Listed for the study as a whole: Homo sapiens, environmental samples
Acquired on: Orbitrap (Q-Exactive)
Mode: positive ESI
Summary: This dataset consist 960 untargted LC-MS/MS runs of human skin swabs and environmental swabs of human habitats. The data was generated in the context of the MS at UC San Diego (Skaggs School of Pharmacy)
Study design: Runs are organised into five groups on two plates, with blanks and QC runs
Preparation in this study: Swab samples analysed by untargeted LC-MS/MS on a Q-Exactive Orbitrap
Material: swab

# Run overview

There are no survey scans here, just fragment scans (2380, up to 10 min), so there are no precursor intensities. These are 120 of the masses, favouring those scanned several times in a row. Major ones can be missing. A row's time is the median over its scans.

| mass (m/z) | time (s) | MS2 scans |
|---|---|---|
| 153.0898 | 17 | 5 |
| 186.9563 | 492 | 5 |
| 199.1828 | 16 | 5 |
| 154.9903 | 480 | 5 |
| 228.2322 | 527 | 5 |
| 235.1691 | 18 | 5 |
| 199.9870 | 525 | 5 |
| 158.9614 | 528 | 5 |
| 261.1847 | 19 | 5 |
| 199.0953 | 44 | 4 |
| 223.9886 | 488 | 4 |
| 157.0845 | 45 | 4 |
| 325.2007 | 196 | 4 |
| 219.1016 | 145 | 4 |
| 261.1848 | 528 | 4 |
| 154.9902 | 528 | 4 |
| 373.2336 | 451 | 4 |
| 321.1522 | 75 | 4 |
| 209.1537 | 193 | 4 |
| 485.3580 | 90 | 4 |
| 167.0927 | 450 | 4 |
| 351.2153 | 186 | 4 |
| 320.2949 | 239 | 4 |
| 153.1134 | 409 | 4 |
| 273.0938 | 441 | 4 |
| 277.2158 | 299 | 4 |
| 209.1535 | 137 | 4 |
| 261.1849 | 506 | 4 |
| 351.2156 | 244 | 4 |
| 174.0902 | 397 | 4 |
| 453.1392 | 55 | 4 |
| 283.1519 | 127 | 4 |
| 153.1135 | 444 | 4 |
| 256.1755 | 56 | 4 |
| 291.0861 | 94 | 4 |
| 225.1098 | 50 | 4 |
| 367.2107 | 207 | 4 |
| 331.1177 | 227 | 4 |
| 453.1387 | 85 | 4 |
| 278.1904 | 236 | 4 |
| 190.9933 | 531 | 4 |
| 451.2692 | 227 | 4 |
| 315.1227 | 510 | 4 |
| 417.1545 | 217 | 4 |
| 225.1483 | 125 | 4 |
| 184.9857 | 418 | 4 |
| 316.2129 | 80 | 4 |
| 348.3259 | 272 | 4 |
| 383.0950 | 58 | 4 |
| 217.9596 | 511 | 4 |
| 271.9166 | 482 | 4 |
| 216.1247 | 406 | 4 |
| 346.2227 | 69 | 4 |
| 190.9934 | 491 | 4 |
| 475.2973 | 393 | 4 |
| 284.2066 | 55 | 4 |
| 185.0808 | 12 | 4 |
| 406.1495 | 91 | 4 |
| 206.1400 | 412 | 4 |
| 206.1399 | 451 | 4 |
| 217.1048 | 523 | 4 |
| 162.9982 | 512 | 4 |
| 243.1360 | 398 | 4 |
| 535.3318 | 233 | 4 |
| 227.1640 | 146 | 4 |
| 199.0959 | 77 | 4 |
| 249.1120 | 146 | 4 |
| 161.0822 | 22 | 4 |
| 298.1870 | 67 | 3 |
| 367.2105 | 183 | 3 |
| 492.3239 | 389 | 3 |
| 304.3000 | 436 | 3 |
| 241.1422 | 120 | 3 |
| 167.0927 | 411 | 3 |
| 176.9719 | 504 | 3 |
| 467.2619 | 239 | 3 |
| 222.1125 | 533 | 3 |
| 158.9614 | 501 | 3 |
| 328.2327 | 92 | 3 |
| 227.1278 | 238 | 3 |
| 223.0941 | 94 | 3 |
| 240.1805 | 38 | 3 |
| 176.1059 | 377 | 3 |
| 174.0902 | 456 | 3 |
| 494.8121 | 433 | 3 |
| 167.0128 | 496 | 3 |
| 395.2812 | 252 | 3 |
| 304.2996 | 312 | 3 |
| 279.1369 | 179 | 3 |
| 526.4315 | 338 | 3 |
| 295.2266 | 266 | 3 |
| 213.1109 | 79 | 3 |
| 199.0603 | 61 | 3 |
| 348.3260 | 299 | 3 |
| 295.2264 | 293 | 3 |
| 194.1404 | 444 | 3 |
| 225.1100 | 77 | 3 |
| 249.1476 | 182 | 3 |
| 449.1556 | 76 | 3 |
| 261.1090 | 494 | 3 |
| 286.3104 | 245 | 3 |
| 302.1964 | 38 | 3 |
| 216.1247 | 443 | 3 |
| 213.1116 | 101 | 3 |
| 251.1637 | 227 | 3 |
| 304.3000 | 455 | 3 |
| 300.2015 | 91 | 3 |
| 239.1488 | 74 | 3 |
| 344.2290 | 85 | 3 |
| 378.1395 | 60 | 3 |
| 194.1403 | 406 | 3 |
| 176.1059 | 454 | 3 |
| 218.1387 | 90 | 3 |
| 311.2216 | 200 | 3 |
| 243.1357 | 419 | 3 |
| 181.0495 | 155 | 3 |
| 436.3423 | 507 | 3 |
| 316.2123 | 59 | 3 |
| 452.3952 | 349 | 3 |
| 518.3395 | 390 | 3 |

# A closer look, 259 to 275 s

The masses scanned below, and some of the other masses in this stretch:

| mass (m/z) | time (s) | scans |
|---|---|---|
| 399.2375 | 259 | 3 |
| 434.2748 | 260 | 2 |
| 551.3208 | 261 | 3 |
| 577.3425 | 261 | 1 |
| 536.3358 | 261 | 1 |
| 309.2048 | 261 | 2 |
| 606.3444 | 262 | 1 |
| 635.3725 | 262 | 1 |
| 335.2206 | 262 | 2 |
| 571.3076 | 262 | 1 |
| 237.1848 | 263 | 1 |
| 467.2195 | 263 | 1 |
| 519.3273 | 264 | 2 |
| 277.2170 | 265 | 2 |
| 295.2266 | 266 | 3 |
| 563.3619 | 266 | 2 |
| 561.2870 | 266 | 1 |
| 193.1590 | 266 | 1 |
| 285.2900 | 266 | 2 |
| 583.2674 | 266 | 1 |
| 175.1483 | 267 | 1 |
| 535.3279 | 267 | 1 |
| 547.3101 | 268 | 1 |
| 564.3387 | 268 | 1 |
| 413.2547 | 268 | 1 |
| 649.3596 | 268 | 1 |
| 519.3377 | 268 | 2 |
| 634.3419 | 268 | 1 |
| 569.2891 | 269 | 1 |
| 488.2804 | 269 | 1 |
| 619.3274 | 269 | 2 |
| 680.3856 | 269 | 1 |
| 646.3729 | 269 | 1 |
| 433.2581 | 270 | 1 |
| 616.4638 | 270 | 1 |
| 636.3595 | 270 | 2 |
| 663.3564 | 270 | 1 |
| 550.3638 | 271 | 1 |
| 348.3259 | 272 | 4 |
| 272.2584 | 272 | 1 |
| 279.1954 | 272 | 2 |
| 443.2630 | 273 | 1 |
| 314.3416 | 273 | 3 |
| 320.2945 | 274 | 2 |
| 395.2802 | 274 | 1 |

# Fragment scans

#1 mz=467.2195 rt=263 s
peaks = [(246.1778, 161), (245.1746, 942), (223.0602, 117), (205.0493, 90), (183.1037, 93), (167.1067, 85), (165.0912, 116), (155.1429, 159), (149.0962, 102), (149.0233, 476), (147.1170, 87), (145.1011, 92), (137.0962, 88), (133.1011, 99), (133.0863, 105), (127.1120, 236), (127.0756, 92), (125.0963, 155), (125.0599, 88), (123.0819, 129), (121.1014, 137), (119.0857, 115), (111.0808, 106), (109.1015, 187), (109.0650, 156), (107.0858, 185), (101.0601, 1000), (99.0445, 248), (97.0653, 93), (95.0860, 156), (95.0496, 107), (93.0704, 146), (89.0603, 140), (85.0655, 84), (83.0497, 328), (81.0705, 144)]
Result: Fragments with one fitting formula: 149.0962 C10H13O+, 147.1170 C11H15+, 145.1011 C11H13+, 137.0962 C9H13O+, 133.1011 C10H13+, 133.0863 C6H13O3+, 127.1120 C8H15O+, 127.0756 C7H11O2+, 125.0599 C7H9O2+, 121.1014 C9H13+, 119.0857 C9H11+, 111.0808 C7H11O+, 109.1015 C8H13+, 109.0650 C7H9O+, 107.0858 C8H11+, 101.0601 C5H9O2+, 99.0445 C5H7O2+, 97.0653 C6H9O+, 95.0860 C7H11+, 95.0496 C6H7O+, 93.0704 C7H9+, 89.0603 C4H9O2+, 85.0655 C5H9O+, 83.0497 C5H7O+, 81.0705 C6H9+.

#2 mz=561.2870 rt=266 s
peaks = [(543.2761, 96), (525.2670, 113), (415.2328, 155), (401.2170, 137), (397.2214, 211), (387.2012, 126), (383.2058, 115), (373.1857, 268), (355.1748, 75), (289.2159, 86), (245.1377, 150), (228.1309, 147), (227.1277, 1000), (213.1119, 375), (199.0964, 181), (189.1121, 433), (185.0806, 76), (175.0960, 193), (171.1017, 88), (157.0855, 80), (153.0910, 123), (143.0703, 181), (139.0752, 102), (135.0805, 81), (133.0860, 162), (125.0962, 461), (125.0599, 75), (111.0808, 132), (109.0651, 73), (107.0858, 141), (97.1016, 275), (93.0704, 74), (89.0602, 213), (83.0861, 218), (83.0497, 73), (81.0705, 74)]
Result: Best ion formula, uncertain: C27H45O12+.
Fragment ions:
- 81.0705 = C6H9+
- 83.0497 = C5H7O+
- 83.0861 = C6H11+
- 89.0602 = C4H9O2+
- 93.0704 = C7H9+
- 97.1016 = C7H13+
- 107.0858 = C8H11+
- 109.0651 = C7H9O+
- 111.0808 = C7H11O+
- 125.0599 = C7H9O2+
- 133.0860 = C6H13O3+
- 135.0805 = C9H11O+
- 139.0752 = C8H11O2+
- 143.0703 = C7H11O3+
- 153.0910 = C9H13O2+
- 157.0855 = C8H13O3+
- 171.1017 = C9H15O3+
- 175.0960 = C8H15O4+
- 185.0806 = C9H13O4+
- 189.1121 = C9H17O4+
- 199.0964 = C10H15O4+
- 213.1119 = C11H17O4+
- 227.1277 = C12H19O4+
- 245.1377 = C12H21O5+
- 289.2159 = C19H29O2+
- 355.1748 = C18H27O7+
- 373.1857 = C18H29O8+
- 383.2058 = C20H31O7+
- 387.2012 = C19H31O8+
- 397.2214 = C21H33O7+
- 401.2170 = C20H33O8+
- 415.2328 = C21H35O8+

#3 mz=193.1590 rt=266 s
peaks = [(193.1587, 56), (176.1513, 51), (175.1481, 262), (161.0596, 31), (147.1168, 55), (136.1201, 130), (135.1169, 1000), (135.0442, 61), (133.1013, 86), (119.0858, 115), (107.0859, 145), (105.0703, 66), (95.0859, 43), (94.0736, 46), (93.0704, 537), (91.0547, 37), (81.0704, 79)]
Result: Ion C13H21O+, likely [M+H]+ of C13H20O; structure open.
Possible structures for C13H20O [M+H]+ (probability):
- 10% Ionone, CC(=O)C=CC1C(C)=CCCC1(C)C
- 5% 1-(3-methyl-6-prop-1-en-2-ylcyclohex-2-en-1-yl)propan-2-one, C=C(C)C1CCC(C)=CC1CC(C)=O
- 4% pseudoionone, CC(=O)C=CC=C(C)CCC=C(C)C
- 81% none of these
Fragment ions:
- 81.0704 = C6H9+
- 93.0704 = C7H9+
- 95.0859 = C7H11+ (loss of C6H10O)
- 105.0703 = C8H9+ (loss of C5H12O)
- 107.0859 = C8H11+ (loss of C5H10O)
- 119.0858 = C9H11+ (loss of C4H10O)
- 133.1013 = C10H13+ (loss of C3H8O)
- 135.1169 = C10H15+ (loss of C3H6O)
- 147.1168 = C11H15+ (loss of C2H6O)
- 175.1481 = C13H19+ (loss of H2O)
- 193.1587 = precursor

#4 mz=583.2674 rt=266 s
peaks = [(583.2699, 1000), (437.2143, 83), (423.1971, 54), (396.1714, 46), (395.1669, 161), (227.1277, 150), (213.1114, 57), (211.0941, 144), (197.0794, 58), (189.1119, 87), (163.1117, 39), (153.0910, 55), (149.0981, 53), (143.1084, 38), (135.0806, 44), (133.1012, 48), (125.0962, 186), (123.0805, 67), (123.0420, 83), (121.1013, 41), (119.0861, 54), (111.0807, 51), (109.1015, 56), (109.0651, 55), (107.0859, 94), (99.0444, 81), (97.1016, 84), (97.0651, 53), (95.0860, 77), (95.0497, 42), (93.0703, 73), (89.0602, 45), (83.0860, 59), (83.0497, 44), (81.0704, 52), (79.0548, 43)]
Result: Fragments with one fitting formula: 135.0806 C9H11O+, 133.1012 C10H13+, 123.0805 C8H11O+, 121.1013 C9H13+, 119.0861 C9H11+, 111.0807 C7H11O+, 109.1015 C8H13+, 109.0651 C7H9O+, 107.0859 C8H11+, 99.0444 C5H7O2+, 97.1016 C7H13+, 97.0651 C6H9O+, 95.0860 C7H11+, 95.0497 C6H7O+, 93.0703 C7H9+, 89.0602 C4H9O2+, 83.0860 C6H11+, 83.0497 C5H7O+, 81.0704 C6H9+, 79.0548 C6H7+.

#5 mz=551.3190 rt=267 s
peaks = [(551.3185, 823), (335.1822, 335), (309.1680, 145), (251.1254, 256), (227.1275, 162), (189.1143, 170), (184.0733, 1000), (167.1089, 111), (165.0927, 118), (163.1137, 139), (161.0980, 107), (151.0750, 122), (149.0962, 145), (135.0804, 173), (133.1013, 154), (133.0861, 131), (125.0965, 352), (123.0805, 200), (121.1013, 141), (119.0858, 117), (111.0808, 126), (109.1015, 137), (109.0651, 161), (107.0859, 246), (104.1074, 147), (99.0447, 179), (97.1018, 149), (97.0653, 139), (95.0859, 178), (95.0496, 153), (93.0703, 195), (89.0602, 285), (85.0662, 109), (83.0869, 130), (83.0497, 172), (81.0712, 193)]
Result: Fragments with one fitting formula: 149.0962 C10H13O+, 133.1013 C10H13+, 133.0861 C6H13O3+, 123.0805 C8H11O+, 121.1013 C9H13+, 119.0858 C9H11+, 111.0808 C7H11O+, 109.1015 C8H13+, 109.0651 C7H9O+, 107.0859 C8H11+, 104.1074 C5H14NO+, 99.0447 C5H7O2+, 97.1018 C7H13+, 97.0653 C6H9O+, 95.0859 C7H11+, 95.0496 C6H7O+, 93.0703 C7H9+, 89.0602 C4H9O2+, 83.0497 C5H7O+.

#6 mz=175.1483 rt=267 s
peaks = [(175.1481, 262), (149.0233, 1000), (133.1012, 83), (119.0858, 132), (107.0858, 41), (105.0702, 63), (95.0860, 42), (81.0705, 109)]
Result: Composition C13H19+; not identified further. Another ion of the same compound would help confirm this. Much of the strong signal is not assigned to this ion.

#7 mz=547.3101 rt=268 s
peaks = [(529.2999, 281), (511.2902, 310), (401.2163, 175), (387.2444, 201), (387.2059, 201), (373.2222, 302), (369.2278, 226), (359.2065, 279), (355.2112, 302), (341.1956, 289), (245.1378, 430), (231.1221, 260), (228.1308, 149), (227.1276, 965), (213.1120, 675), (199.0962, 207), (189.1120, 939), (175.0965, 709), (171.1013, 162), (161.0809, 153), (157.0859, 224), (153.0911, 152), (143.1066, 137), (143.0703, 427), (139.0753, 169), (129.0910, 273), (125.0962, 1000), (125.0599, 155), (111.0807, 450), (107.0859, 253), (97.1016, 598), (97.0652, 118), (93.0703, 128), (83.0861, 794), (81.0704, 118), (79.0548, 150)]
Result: Best ion formula, uncertain: C27H47O11+.
Fragment ions:
- 79.0548 = C6H7+
- 81.0704 = C6H9+
- 83.0861 = C6H11+
- 93.0703 = C7H9+
- 97.0652 = C6H9O+
- 97.1016 = C7H13+
- 107.0859 = C8H11+
- 111.0807 = C7H11O+
- 125.0599 = C7H9O2+
- 129.0910 = C7H13O2+
- 139.0753 = C8H11O2+
- 143.0703 = C7H11O3+
- 143.1066 = C8H15O2+
- 153.0911 = C9H13O2+
- 157.0859 = C8H13O3+
- 161.0809 = C7H13O4+
- 171.1013 = C9H15O3+
- 175.0965 = C8H15O4+
- 189.1120 = C9H17O4+
- 199.0962 = C10H15O4+
- 213.1120 = C11H17O4+
- 227.1276 = C12H19O4+
- 231.1221 = C11H19O5+
- 245.1378 = C12H21O5+
- 341.1956 = C18H29O6+
- 355.2112 = C19H31O6+
- 359.2065 = C18H31O7+
- 369.2278 = C20H33O6+
- 373.2222 = C19H33O7+
- 401.2163 = C20H33O8+
- 511.2902 = C27H43O9+ (loss of 2 H2O)
- 529.2999 = C27H45O10+ (loss of H2O)

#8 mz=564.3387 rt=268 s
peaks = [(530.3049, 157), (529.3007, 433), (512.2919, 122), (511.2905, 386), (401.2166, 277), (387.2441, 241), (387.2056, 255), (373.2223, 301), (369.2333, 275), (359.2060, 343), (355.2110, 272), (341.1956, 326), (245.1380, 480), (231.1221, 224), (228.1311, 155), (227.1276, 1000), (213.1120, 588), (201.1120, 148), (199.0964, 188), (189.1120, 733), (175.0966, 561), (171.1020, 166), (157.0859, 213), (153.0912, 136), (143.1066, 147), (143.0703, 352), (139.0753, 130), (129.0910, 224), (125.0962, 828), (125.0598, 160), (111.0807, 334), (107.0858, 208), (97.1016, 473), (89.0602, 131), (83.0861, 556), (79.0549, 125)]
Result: Best ion formula, uncertain: C27H50NO11+.
Fragment ions:
- 79.0549 = C6H7+
- 83.0861 = C6H11+
- 89.0602 = C4H9O2+
- 97.1016 = C7H13+
- 107.0858 = C8H11+
- 111.0807 = C7H11O+
- 125.0598 = C7H9O2+
- 129.0910 = C7H13O2+
- 139.0753 = C8H11O2+
- 143.0703 = C7H11O3+
- 143.1066 = C8H15O2+
- 153.0912 = C9H13O2+
- 157.0859 = C8H13O3+
- 171.1020 = C9H15O3+
- 175.0966 = C8H15O4+
- 189.1120 = C9H17O4+
- 199.0964 = C10H15O4+
- 201.1120 = C10H17O4+
- 213.1120 = C11H17O4+
- 227.1276 = C12H19O4+
- 231.1221 = C11H19O5+
- 245.1380 = C12H21O5+
- 341.1956 = C18H29O6+
- 355.2110 = C19H31O6+
- 359.2060 = C18H31O7+
- 373.2223 = C19H33O7+
- 401.2166 = C20H33O8+
- 511.2905 = C27H43O9+ (loss of 2 H2O + NH3)
- 529.3007 = C27H45O10+ (loss of H2O + NH3)

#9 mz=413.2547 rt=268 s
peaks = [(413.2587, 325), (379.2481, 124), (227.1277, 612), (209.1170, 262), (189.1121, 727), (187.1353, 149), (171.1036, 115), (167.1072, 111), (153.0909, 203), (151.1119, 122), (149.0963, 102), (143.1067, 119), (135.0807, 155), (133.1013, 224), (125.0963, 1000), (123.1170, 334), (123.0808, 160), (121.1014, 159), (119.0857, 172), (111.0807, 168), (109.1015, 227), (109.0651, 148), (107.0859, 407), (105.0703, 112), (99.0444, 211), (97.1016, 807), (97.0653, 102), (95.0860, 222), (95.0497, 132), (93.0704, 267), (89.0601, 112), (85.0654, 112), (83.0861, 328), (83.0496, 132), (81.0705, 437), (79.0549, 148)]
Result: Best ion formula, uncertain: C22H37O7+.
Fragment ions:
- 79.0549 = C6H7+
- 81.0705 = C6H9+
- 83.0496 = C5H7O+
- 83.0861 = C6H11+
- 85.0654 = C5H9O+
- 89.0601 = C4H9O2+
- 93.0704 = C7H9+
- 95.0497 = C6H7O+
- 95.0860 = C7H11+
- 97.0653 = C6H9O+
- 97.1016 = C7H13+
- 99.0444 = C5H7O2+
- 105.0703 = C8H9+
- 107.0859 = C8H11+
- 109.0651 = C7H9O+
- 109.1015 = C8H13+
- 111.0807 = C7H11O+
- 119.0857 = C9H11+
- 121.1014 = C9H13+
- 123.0808 = C8H11O+
- 123.1170 = C9H15+
- 133.1013 = C10H13+
- 135.0807 = C9H11O+
- 143.1067 = C8H15O2+
- 149.0963 = C10H13O+
- 151.1119 = C10H15O+
- 153.0909 = C9H13O2+
- 167.1072 = C10H15O2+
- 189.1121 = C9H17O4+
- 209.1170 = C12H17O3+
- 227.1277 = C12H19O4+
- 413.2587 = precursor

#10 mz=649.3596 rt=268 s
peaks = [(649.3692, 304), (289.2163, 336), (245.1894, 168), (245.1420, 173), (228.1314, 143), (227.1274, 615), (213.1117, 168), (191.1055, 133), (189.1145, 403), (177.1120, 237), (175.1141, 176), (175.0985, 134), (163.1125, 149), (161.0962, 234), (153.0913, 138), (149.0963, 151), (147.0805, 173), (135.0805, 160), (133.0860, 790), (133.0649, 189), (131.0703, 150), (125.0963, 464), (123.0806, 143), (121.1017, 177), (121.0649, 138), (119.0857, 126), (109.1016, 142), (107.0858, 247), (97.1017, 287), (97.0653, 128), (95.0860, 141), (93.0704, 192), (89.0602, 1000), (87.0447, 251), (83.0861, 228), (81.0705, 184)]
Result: Fragments with one fitting formula: 163.1125 C11H15O+, 149.0963 C10H13O+, 135.0805 C9H11O+, 133.0860 C6H13O3+, 131.0703 C6H11O3+, 123.0806 C8H11O+, 121.1017 C9H13+, 121.0649 C8H9O+, 119.0857 C9H11+, 109.1016 C8H13+, 107.0858 C8H11+, 97.1017 C7H13+, 97.0653 C6H9O+, 95.0860 C7H11+, 93.0704 C7H9+, 89.0602 C4H9O2+, 87.0447 C4H7O2+, 83.0861 C6H11+, 81.0705 C6H9+.

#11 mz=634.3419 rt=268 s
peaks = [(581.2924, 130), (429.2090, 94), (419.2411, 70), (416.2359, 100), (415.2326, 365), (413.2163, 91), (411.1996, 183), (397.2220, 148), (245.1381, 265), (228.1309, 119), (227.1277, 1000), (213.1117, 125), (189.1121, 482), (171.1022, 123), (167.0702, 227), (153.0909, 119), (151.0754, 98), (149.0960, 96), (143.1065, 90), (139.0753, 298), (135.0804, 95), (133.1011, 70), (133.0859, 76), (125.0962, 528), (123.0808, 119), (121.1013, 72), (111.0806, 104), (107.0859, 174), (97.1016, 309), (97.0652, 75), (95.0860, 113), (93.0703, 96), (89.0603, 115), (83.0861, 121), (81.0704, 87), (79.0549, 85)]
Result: Best ion formula, uncertain: C30H52NO13+.
Fragment ions:
- 79.0549 = C6H7+
- 81.0704 = C6H9+
- 83.0861 = C6H11+
- 89.0603 = C4H9O2+
- 93.0703 = C7H9+
- 95.0860 = C7H11+
- 97.0652 = C6H9O+
- 97.1016 = C7H13+
- 107.0859 = C8H11+
- 111.0806 = C7H11O+
- 121.1013 = C9H13+
- 123.0808 = C8H11O+
- 133.0859 = C6H13O3+
- 133.1011 = C10H13+
- 135.0804 = C9H11O+
- 139.0753 = C8H11O2+
- 143.1065 = C8H15O2+
- 149.0960 = C10H13O+
- 151.0754 = C9H11O2+
- 153.0909 = C9H13O2+
- 167.0702 = C9H11O3+
- 171.1022 = C9H15O3+
- 189.1121 = C9H17O4+
- 213.1117 = C11H17O4+
- 227.1277 = C12H19O4+
- 245.1381 = C12H21O5+
- 397.2220 = C21H33O7+
- 413.2163 = C21H33O8+
- 415.2326 = C21H35O8+

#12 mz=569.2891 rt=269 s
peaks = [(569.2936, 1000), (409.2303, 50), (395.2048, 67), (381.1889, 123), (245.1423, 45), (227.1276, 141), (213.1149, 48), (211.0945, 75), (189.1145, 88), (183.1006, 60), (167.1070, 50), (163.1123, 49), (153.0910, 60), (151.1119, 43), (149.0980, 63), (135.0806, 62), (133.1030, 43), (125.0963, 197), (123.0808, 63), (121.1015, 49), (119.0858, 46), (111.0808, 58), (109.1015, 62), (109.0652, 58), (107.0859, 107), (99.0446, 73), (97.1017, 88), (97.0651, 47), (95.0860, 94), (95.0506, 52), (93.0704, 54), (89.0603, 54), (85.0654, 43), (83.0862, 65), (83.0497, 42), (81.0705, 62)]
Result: Fragments with one fitting formula: 163.1123 C11H15O+, 151.1119 C10H15O+, 135.0806 C9H11O+, 123.0808 C8H11O+, 121.1015 C9H13+, 119.0858 C9H11+, 111.0808 C7H11O+, 109.1015 C8H13+, 109.0652 C7H9O+, 107.0859 C8H11+, 99.0446 C5H7O2+, 97.1017 C7H13+, 97.0651 C6H9O+, 95.0860 C7H11+, 93.0704 C7H9+, 89.0603 C4H9O2+, 85.0654 C5H9O+, 83.0862 C6H11+, 83.0497 C5H7O+, 81.0705 C6H9+.

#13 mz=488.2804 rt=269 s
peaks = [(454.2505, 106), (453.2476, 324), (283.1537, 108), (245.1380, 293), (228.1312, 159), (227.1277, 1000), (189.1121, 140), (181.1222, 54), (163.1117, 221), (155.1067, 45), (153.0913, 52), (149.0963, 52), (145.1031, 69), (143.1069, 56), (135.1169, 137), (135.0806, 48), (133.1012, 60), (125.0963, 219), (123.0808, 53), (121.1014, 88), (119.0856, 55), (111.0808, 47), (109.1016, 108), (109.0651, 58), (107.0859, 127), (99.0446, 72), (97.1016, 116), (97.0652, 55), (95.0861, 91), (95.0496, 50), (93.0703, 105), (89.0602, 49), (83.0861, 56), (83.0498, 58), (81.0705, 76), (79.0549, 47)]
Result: Fragments with one fitting formula: 149.0963 C10H13O+, 143.1069 C8H15O2+, 135.1169 C10H15+, 133.1012 C10H13+, 123.0808 C8H11O+, 121.1014 C9H13+, 119.0856 C9H11+, 109.1016 C8H13+, 109.0651 C7H9O+, 107.0859 C8H11+, 99.0446 C5H7O2+, 97.1016 C7H13+, 97.0652 C6H9O+, 95.0861 C7H11+, 95.0496 C6H7O+, 93.0703 C7H9+, 83.0861 C6H11+, 83.0498 C5H7O+, 81.0705 C6H9+.

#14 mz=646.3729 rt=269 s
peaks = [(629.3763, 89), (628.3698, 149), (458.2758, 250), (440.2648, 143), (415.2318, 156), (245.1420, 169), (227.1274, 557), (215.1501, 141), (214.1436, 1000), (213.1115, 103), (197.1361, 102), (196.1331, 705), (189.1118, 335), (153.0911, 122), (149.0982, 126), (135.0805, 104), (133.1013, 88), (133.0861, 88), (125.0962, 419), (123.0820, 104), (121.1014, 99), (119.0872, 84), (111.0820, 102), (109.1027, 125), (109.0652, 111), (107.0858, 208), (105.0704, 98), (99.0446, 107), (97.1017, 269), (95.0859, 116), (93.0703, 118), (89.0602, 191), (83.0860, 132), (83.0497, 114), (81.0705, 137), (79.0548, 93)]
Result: Fragments with one fitting formula: 135.0805 C9H11O+, 133.1013 C10H13+, 133.0861 C6H13O3+, 121.1014 C9H13+, 109.0652 C7H9O+, 107.0858 C8H11+, 105.0704 C8H9+, 99.0446 C5H7O2+, 97.1017 C7H13+, 95.0859 C7H11+, 93.0703 C7H9+, 89.0602 C4H9O2+, 83.0860 C6H11+, 83.0497 C5H7O+, 81.0705 C6H9+, 79.0548 C6H7+.

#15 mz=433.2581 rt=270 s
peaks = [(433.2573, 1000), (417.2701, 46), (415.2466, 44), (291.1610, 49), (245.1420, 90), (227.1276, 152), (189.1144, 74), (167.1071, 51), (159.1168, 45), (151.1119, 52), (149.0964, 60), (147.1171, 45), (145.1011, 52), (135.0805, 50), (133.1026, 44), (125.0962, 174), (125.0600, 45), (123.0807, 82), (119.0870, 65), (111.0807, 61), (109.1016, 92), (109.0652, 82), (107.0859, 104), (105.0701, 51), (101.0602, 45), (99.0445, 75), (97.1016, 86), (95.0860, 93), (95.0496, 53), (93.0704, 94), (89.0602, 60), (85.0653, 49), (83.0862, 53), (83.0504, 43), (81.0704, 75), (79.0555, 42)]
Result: Fragments with one fitting formula: 159.1168 C12H15+, 151.1119 C10H15O+, 149.0964 C10H13O+, 147.1171 C11H15+, 145.1011 C11H13+, 135.0805 C9H11O+, 125.0600 C7H9O2+, 123.0807 C8H11O+, 111.0807 C7H11O+, 109.1016 C8H13+, 109.0652 C7H9O+, 107.0859 C8H11+, 105.0701 C8H9+, 101.0602 C5H9O2+, 99.0445 C5H7O2+, 97.1016 C7H13+, 95.0860 C7H11+, 95.0496 C6H7O+, 93.0704 C7H9+, 89.0602 C4H9O2+, 85.0653 C5H9O+, 83.0862 C6H11+, 81.0704 C6H9+. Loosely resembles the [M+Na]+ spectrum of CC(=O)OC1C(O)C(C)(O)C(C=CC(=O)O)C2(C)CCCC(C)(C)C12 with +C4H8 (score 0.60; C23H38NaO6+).

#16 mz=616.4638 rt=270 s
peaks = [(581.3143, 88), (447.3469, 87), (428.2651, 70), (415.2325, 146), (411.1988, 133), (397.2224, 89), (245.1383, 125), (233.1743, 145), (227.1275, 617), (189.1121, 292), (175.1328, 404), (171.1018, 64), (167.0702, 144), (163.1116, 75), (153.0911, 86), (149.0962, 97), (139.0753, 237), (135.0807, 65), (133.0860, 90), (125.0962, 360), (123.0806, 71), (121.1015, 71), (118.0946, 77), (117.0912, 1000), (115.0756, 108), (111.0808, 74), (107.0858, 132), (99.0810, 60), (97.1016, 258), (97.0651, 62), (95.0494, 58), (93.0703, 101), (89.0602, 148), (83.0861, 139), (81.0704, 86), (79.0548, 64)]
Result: Likely PPG (10), CC(O)COC(C)COC(C)COC(C)COC(C)COC(C)COC(C)COC(C)COC(C)COC(C)CO or a close isomer (C30H62O11, [M+NH4]+). This scan alone may not settle the call.
Possible structures for C30H62O11 [M+NH4]+ (probability):
- 43% PPG (10), CC(O)COC(C)COC(C)COC(C)COC(C)COC(C)COC(C)COC(C)COC(C)COC(C)CO
- 4% CC(O)COC(C)COC(C)COC(C)COC(C)COCC(C)OCC(C)OCC(C)OCC(C)OCC(C)O
- 53% none of these
Fragment ions:
- 79.0548 = C6H7+
- 81.0704 = C6H9+
- 83.0861 = C6H11+
- 89.0602 = C4H9O2+
- 93.0703 = C7H9+
- 95.0494 = C6H7O+
- 97.0651 = C6H9O+
- 97.1016 = C7H13+
- 99.0810 = C6H11O+
- 107.0858 = C8H11+
- 111.0808 = C7H11O+
- 115.0756 = C6H11O2+
- 117.0912 = C6H13O2+
- 121.1015 = C9H13+
- 123.0806 = C8H11O+
- 133.0860 = C6H13O3+
- 135.0807 = C9H11O+
- 139.0753 = C8H11O2+
- 149.0962 = C10H13O+
- 153.0911 = C9H13O2+
- 163.1116 = C11H15O+
- 167.0702 = C9H11O3+
- 171.1018 = C9H15O3+
- 175.1328 = C9H19O3+
- 189.1121 = C9H17O4+
- 227.1275 = C12H19O4+
- 233.1743 = C12H25O4+
- 245.1383 = C12H21O5+

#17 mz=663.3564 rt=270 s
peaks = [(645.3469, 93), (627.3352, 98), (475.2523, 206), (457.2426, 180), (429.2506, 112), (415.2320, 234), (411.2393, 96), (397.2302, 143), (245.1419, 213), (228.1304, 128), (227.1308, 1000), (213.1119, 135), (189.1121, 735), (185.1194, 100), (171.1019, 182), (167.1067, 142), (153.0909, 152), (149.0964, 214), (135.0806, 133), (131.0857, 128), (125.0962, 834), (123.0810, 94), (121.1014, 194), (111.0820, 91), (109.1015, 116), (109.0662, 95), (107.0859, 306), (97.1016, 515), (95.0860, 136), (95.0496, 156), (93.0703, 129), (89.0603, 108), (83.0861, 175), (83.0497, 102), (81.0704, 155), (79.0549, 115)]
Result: Ion C32H55O14+, likely [M+H]+ of C32H54O14; structure open.
Fragment ions:
- 79.0549 = C6H7+
- 81.0704 = C6H9+
- 83.0497 = C5H7O+
- 83.0861 = C6H11+
- 89.0603 = C4H9O2+
- 93.0703 = C7H9+
- 95.0496 = C6H7O+
- 95.0860 = C7H11+
- 97.1016 = C7H13+
- 107.0859 = C8H11+
- 109.1015 = C8H13+
- 121.1014 = C9H13+
- 123.0810 = C8H11O+
- 131.0857 = C10H11+
- 135.0806 = C9H11O+
- 149.0964 = C10H13O+
- 153.0909 = C9H13O2+
- 167.1067 = C10H15O2+
- 171.1019 = C9H15O3+
- 189.1121 = C9H17O4+
- 213.1119 = C11H17O4+
- 411.2393 = C22H35O7+
- 415.2320 = C21H35O8+
- 429.2506 = C22H37O8+
- 457.2426 = C23H37O9+
- 475.2523 = C23H39O10+
- 645.3469 = C32H53O13+ (loss of H2O)

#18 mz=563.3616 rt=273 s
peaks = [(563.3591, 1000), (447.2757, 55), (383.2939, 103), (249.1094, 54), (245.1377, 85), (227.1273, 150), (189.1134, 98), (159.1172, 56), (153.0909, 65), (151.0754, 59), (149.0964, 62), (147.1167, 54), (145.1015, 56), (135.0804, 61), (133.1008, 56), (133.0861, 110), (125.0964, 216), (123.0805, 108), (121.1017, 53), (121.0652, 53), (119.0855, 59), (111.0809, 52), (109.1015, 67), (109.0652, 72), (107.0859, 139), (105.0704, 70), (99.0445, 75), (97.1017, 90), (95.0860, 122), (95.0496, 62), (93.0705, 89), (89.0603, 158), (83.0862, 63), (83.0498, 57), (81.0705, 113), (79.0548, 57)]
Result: Fragments with one fitting formula: 159.1172 C12H15+, 149.0964 C10H13O+, 147.1167 C11H15+, 145.1015 C11H13+, 133.1008 C10H13+, 133.0861 C6H13O3+, 123.0805 C8H11O+, 121.1017 C9H13+, 121.0652 C8H9O+, 119.0855 C9H11+, 111.0809 C7H11O+, 109.1015 C8H13+, 109.0652 C7H9O+, 107.0859 C8H11+, 105.0704 C8H9+, 99.0445 C5H7O2+, 97.1017 C7H13+, 95.0860 C7H11+, 95.0496 C6H7O+, 93.0705 C7H9+, 89.0603 C4H9O2+, 83.0862 C6H11+, 83.0498 C5H7O+, 81.0705 C6H9+, 79.0548 C6H7+.

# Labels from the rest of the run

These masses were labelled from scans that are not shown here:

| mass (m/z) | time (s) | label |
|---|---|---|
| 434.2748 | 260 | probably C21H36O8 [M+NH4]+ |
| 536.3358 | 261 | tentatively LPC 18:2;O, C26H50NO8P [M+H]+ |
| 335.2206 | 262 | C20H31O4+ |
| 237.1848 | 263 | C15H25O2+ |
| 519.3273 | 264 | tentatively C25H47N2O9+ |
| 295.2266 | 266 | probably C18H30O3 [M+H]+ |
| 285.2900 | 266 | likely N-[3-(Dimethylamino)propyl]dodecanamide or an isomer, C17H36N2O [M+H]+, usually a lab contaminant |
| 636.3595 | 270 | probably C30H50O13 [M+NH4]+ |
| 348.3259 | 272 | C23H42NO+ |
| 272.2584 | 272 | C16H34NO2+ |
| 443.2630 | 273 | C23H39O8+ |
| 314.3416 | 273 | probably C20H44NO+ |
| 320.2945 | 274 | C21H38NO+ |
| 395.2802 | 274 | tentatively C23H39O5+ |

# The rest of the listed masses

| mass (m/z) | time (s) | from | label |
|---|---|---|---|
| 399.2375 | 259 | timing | probably [M+H-H2O]+ of the molecule that gives 434.2748 (C21H36O8) |
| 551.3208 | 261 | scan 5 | unlabelled |
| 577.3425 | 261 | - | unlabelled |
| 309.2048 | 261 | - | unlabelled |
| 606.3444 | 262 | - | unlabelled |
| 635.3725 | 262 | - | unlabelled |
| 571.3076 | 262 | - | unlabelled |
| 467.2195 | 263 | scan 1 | unlabelled |
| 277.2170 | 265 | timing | probably [M+H-H2O]+ of the molecule that gives 295.2266 (C18H30O3) |
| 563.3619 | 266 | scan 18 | unlabelled |
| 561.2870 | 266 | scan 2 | tentatively C27H45O12+ |
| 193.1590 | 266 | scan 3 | probably C13H20O [M+H]+ |
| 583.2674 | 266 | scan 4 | unlabelled |
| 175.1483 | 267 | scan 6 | probably C13H19+ (the spectrum may be mixed) |
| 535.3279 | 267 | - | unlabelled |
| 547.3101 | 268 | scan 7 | tentatively C27H47O11+ |
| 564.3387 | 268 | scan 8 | tentatively C27H50NO11+ |
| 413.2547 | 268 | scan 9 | tentatively C22H37O7+ |
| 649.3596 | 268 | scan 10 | unlabelled |
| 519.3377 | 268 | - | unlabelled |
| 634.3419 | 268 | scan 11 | tentatively C30H52NO13+ |
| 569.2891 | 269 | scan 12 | unlabelled |
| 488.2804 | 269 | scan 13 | unlabelled |
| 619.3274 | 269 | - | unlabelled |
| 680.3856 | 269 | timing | probably [M+NH4]+ of the molecule that gives 663.3564 (C32H54O14) |
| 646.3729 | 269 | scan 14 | unlabelled |
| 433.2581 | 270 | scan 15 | unlabelled |
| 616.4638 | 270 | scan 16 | likely PPG (10) or an isomer, C30H62O11 [M+NH4]+, usually a lab contaminant |
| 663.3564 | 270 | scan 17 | probably C32H54O14 [M+H]+ |
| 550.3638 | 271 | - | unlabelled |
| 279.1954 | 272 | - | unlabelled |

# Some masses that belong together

- At 260 s, 2 masses probably come from one molecule, C21H36O8: 434.2748 [M+NH4]+ and 399.2375 [M+H-H2O]+.
- At 266 s, 2 masses probably come from one molecule, C18H30O3: 295.2266 [M+H]+ and 277.2170 [M+H-H2O]+.
- At 270 s, 2 masses probably come from one molecule, C32H54O14: 663.3564 [M+H]+ and 680.3856 [M+NH4]+.